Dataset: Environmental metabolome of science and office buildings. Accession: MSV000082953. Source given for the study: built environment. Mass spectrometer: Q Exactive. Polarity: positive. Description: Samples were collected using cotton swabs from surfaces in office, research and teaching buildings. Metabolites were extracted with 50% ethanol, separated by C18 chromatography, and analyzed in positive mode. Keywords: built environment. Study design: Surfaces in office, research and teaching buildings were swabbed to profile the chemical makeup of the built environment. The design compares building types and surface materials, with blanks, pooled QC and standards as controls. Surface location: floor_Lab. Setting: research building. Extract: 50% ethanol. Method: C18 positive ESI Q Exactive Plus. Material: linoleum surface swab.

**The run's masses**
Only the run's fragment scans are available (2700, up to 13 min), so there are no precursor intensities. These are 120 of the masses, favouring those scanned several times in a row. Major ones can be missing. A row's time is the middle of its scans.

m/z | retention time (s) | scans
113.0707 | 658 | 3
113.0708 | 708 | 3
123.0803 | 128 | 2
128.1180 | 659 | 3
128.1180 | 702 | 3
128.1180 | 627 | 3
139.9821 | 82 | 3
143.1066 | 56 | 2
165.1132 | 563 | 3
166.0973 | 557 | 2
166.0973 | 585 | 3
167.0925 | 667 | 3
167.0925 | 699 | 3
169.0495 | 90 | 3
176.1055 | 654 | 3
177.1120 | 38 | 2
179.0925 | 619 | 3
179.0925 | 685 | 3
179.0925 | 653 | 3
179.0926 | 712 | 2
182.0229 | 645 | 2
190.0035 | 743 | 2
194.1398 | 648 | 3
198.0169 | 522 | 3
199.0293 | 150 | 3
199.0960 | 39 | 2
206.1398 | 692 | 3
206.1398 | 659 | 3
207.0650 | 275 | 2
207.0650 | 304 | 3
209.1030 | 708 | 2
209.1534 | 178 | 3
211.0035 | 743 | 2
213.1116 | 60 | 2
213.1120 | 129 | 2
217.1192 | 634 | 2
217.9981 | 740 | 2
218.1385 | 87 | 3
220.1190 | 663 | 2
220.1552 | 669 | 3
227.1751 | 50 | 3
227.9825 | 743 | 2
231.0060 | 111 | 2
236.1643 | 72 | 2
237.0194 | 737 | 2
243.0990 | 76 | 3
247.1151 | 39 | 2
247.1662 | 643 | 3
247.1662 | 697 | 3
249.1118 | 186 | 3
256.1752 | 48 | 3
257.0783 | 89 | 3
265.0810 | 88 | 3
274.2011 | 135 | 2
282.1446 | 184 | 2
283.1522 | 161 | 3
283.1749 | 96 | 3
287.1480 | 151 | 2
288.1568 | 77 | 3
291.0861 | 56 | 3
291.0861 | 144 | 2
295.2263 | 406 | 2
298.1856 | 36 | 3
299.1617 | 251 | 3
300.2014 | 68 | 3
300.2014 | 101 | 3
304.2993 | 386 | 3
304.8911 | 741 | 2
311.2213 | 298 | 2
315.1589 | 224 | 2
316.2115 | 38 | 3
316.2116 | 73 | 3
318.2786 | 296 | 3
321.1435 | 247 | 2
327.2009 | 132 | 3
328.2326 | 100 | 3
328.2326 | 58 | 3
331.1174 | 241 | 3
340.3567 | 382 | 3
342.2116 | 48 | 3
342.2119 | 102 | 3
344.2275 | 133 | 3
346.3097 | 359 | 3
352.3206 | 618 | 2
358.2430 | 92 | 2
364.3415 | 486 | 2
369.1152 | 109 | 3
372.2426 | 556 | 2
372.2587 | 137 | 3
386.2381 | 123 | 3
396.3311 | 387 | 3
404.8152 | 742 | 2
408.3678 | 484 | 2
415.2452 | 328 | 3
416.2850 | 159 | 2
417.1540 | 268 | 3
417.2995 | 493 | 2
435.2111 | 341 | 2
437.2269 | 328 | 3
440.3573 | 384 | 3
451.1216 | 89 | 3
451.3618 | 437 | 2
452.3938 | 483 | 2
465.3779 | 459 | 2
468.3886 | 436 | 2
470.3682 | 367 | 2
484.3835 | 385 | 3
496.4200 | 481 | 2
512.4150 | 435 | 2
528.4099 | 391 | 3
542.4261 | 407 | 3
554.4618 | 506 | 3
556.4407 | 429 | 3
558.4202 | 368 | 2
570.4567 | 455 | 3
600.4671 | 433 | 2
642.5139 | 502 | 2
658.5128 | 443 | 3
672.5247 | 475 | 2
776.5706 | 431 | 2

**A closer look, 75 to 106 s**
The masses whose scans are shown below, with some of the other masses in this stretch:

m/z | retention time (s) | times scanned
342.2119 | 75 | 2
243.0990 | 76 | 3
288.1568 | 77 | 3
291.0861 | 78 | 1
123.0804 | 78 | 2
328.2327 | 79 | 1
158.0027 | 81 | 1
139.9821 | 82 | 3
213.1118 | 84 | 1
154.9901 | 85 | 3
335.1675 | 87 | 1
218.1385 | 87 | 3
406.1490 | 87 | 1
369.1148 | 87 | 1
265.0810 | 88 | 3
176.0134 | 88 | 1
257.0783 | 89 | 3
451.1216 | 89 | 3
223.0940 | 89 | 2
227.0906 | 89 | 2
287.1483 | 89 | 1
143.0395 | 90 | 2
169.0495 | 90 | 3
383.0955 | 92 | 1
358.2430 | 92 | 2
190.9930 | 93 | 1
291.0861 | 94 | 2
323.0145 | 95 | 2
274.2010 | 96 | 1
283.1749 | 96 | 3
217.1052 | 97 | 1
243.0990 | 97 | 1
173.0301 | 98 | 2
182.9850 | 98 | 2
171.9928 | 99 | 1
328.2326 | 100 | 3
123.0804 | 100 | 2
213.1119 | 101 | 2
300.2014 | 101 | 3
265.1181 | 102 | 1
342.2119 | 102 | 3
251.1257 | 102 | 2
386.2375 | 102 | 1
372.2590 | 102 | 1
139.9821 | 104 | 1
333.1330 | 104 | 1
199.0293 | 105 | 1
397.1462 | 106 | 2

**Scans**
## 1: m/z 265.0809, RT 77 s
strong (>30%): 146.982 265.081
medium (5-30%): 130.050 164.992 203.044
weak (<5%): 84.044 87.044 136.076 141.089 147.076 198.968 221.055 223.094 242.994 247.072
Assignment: Tentatively 2-butoxyethyl 2-hydroxyethyl hydrogen phosphate, CCCCOCCOP(=O)(O)OCCO or a related isomer (C8H19O6P, [M+Na]+).
Peak assignments: 141.089 = C6H14NaO2+; 146.982 = C2H5NaO4P+; 164.992 = C2H7NaO5P+; 203.044 = C6H13NaO4P+ loss of C2H6O2; 265.081 = C8H19NaO6P+ precursor
Possible structures for C8H19O6P [M+Na]+ (probability): 2-butoxyethyl 2-hydroxyethyl hydrogen phosphate, CCCCOCCOP(=O)(O)OCCO, p=0.42; not listed, p=0.58

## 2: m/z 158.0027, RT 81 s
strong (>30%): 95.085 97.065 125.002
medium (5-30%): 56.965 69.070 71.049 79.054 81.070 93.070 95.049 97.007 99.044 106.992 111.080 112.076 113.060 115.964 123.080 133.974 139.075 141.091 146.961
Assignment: Unknown.

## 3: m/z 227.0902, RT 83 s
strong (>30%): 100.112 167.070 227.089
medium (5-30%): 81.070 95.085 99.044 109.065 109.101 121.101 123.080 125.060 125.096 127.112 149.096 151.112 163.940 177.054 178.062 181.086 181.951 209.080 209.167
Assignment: Losses from the precursor: H2O to 209.080, CH2O2 to 181.086, C2H4O2 to 167.070. Low-mass fragments fit 167.070 C9H11O3+, 151.112 C10H15O+, 149.096 C10H13O+, 127.112 C8H15O+, 125.096 C8H13O+, 125.060 C7H9O2+, 123.080 C8H11O+, 121.101 C9H13+, 109.101 C8H13+, 109.065 C7H9O+, 99.044 C5H7O2+, 95.085 C7H11+, 81.070 C6H9+.

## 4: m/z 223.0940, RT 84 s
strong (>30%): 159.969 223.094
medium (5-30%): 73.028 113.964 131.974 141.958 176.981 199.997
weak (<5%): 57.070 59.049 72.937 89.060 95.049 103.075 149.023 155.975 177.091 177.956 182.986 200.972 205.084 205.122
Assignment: Ion formula probably C10H16NaO4+. Another ion of the same compound would help confirm this.

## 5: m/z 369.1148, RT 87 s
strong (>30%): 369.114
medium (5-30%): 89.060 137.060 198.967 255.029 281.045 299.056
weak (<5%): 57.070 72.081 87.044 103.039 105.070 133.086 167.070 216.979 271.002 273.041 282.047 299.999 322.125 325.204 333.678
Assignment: Ion formula probably C15H22NaO9+. This scan alone may not settle the call.

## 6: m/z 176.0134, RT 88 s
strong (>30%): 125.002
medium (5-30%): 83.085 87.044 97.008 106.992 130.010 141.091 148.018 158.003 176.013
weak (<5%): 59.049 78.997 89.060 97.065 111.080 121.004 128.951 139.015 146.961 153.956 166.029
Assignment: Losses from the precursor: H2O to 158.003.

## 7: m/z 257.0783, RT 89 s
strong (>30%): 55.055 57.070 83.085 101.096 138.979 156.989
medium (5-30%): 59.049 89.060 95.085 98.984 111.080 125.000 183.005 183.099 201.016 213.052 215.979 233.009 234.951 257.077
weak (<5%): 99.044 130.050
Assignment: Tentative formulas, best first: C8H18O7P+, score 0.55; C13H14NaO4+, score 0.13. Top candidate: [M+H]+ of C8H17O7P. Assuming C8H18O7P+: assigned ions: 213.052 C6H14O6P+, 201.016 C4H10O7P+, 183.005 C4H8O6P+, 156.989 C2H6O6P+, 138.979 C2H4O5P+, 125.000 C2H6O4P+, 111.080 C7H11O+, 101.096 C6H13O+, 99.044 C5H7O2+, 98.984 H4O4P+, 95.085 C7H11+, 89.060 C4H9O2+, 83.085 C6H11+, 59.049 C3H7O+, 57.070 C4H9+, 55.055 C4H7+.

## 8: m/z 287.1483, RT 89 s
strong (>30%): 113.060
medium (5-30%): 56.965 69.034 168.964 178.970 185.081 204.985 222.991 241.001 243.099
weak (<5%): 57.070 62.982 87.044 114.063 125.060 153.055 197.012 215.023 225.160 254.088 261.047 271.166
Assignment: [M+H]+ of C14H22O6; best candidate, uncertain: C=C(C)C(=O)OCCOCCOCCOC(=O)C(=C)C.
Peak assignments: 69.034 = C4H5O+; 113.060 = C6H9O2+; 153.055 = C8H9O3+; 185.081 = C9H13O4+
Possible structures for C14H22O6 [M+H]+ (probability): C=C(C)C(=O)OCCOCCOCCOC(=O)C(=C)C, p=0.52; CC=CC(=O)OCCOCCOCCOC(=O)C=CC, p=0.04; not listed, p=0.44

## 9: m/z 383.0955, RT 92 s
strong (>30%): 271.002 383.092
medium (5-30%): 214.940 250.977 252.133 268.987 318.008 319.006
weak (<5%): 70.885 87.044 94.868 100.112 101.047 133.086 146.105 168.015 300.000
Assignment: Low-mass fragments fit 133.086 C6H13O3+, 100.112 C6H14N+, 87.044 C4H7O2+.

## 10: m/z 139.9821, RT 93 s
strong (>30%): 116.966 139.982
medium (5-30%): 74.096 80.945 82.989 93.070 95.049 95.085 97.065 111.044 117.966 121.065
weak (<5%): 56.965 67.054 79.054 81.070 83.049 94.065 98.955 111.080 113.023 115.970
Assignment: No confident match or formula.

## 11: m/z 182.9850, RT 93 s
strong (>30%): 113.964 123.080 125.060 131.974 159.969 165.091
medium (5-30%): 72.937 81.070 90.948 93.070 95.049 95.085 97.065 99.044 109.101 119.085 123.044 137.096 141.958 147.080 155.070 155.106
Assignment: Likely iron adduct ion: FeC5H7N2O2+.

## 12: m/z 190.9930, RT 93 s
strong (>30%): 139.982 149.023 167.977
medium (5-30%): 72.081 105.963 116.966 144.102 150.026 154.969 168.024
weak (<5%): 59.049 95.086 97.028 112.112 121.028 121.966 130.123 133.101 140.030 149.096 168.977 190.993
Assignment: Likely inorganic or metal-containing ion.

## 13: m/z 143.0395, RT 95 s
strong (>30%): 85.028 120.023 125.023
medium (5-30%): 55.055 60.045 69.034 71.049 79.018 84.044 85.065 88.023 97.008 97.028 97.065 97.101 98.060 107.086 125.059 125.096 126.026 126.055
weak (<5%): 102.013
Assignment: Low-mass fragments fit 98.060 C5H8NO+, 97.065 C6H9O+, 84.044 C4H6NO+, 71.049 C4H7O+, 69.034 C4H5O+.

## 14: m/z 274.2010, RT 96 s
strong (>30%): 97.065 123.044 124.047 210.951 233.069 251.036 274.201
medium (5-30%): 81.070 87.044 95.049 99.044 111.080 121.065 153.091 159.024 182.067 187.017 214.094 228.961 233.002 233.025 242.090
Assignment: Ion formula probably C14H28NO4+. Much of the strong signal is not assigned to this ion.

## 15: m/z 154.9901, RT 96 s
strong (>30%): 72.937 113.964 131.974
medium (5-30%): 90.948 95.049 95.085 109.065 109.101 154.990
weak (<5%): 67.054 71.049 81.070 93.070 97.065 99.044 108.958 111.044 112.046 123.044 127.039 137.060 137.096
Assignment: Likely inorganic or metal-containing ion.

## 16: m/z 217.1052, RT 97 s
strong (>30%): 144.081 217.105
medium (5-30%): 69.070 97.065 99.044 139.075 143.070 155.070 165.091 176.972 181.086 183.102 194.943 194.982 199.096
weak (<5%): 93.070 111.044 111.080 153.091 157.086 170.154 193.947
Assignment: Low-mass fragments fit 157.086 C8H13O3+, 155.070 C8H11O3+, 153.091 C9H13O2+, 143.070 C7H11O3+, 111.080 C7H11O+, 99.044 C5H7O2+, 97.065 C6H9O+, 93.070 C7H9+, 69.070 C5H9+.

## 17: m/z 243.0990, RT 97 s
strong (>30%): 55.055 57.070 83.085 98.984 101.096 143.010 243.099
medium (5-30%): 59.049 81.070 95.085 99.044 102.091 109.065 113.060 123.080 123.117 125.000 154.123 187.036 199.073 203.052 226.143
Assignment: Likely 2-butoxyethyl 2-hydroxyethyl hydrogen phosphate, CCCCOCCOP(=O)(O)OCCO (C8H19O6P, [M+H]+). Class: Organic phosphoric acids and derivatives.
Peak assignments: 55.055 = C4H7+; 57.070 = C4H9+; 59.049 = C3H7O+; 81.070 = C6H9+; 83.085 = C6H11+; 95.085 = C7H11+; 98.984 = H4O4P+; 99.044 = C5H7O2+; 101.096 = C6H13O+; 109.065 = C7H9O+; 113.060 = C6H9O2+; 123.080 = C8H11O+; 125.000 = C2H6O4P+; 143.010 = C2H8O5P+; 187.036 = C4H12O6P+ loss of C4H8; 199.073 = C6H16O5P+ loss of C2H4O; 243.099 = C8H20O6P+ precursor
Possible structures for C8H19O6P [M+H]+ (probability): 2-butoxyethyl 2-hydroxyethyl hydrogen phosphate, CCCCOCCOP(=O)(O)OCCO, p=0.70; 2-(2-butoxyethoxy)ethyl dihydrogen phosphate, CCCCOCCOCCOP(=O)(O)O, p=0.05; not listed, p=0.25

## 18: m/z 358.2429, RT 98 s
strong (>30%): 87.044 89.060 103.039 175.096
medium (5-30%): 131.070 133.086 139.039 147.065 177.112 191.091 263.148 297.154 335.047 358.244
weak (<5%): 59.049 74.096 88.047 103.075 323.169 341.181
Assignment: Ion formula probably C15H36NO8+. Another ion of the same compound would help confirm this.
Peak assignments: 87.044 = C4H7O2+; 89.060 = C4H9O2+; 103.039 = C4H7O3+; 131.070 = C6H11O3+; 133.086 = C6H13O3+; 139.039 = C7H7O3+; 147.065 = C6H11O4+; 175.096 = C8H15O4+; 177.112 = C8H17O4+; 191.091 = C8H15O5+; 263.148 = C12H23O6+; 358.244 = C15H36NO8+ precursor

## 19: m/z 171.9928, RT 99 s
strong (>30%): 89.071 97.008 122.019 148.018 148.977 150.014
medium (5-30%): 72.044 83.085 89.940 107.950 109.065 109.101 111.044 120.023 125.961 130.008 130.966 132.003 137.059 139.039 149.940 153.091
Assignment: Likely inorganic or metal-containing ion. This scan alone may not settle the call.

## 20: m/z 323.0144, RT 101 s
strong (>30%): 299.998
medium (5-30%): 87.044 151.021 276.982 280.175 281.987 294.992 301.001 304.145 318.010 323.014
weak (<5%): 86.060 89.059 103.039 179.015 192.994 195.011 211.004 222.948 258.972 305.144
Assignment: Likely iron adduct ion: FeC12H15N2O3S+.

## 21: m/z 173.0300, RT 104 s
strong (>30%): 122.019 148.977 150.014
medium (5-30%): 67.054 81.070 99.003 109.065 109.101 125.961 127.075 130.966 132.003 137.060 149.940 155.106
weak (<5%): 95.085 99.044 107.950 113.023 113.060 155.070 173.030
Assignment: Unknown.

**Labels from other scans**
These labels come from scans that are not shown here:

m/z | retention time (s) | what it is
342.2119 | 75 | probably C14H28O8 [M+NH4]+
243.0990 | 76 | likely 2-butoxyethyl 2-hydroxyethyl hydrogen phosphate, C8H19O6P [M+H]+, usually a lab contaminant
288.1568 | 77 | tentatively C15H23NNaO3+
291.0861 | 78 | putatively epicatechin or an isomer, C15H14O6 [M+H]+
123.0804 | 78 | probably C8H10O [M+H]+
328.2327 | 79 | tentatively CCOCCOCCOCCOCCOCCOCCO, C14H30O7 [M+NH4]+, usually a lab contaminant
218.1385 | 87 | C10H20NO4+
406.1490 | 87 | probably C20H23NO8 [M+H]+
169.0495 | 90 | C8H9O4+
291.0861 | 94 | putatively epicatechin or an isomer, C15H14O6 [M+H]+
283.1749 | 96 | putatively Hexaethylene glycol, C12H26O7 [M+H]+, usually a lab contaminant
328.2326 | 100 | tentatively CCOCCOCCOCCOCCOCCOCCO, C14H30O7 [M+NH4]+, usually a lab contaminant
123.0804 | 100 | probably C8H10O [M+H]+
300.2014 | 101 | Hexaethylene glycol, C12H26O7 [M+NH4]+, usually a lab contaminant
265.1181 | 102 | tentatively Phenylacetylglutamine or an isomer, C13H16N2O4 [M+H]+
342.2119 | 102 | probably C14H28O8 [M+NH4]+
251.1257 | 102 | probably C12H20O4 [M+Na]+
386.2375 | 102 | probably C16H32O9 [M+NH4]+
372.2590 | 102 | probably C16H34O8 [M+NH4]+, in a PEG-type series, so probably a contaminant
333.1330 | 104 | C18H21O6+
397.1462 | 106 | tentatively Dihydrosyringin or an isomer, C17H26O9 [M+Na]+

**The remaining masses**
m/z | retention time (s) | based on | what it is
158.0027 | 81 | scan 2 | unknown
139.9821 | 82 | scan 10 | unknown
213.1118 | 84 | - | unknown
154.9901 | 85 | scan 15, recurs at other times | probably an inorganic or metal-containing ion (perhaps background, or a peak's tail)
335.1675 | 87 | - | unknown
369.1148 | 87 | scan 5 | tentatively C15H22NaO9+
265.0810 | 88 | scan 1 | tentatively 2-butoxyethyl 2-hydroxyethyl hydrogen phosphate or an isomer, C8H19O6P [M+Na]+, usually a lab contaminant
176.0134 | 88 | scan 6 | unknown
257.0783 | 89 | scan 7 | unknown
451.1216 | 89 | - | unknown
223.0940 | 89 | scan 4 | tentatively C10H16NaO4+
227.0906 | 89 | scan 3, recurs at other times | unknown (perhaps background, or a peak's tail)
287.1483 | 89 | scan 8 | tentatively C=C(C)C(=O)OCCOCCOCCOC(=O)C(=C)C, C14H22O6 [M+H]+, usually a lab contaminant
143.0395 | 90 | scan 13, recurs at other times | unknown (perhaps background, or a peak's tail)
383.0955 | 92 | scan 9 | unknown
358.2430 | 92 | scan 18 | tentatively C15H36NO8+
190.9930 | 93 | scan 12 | probably an inorganic or metal-containing ion
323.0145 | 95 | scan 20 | probably an iron adduct ion
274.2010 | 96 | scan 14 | tentatively C14H28NO4+ (the spectrum may be mixed)
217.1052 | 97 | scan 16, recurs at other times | unknown (perhaps background, or a peak's tail)
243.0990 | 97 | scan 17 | likely 2-butoxyethyl 2-hydroxyethyl hydrogen phosphate, C8H19O6P [M+H]+, usually a lab contaminant
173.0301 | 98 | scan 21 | unknown
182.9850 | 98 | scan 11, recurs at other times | probably an iron adduct ion (perhaps background, or a peak's tail)
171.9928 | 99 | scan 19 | probably an inorganic or metal-containing ion
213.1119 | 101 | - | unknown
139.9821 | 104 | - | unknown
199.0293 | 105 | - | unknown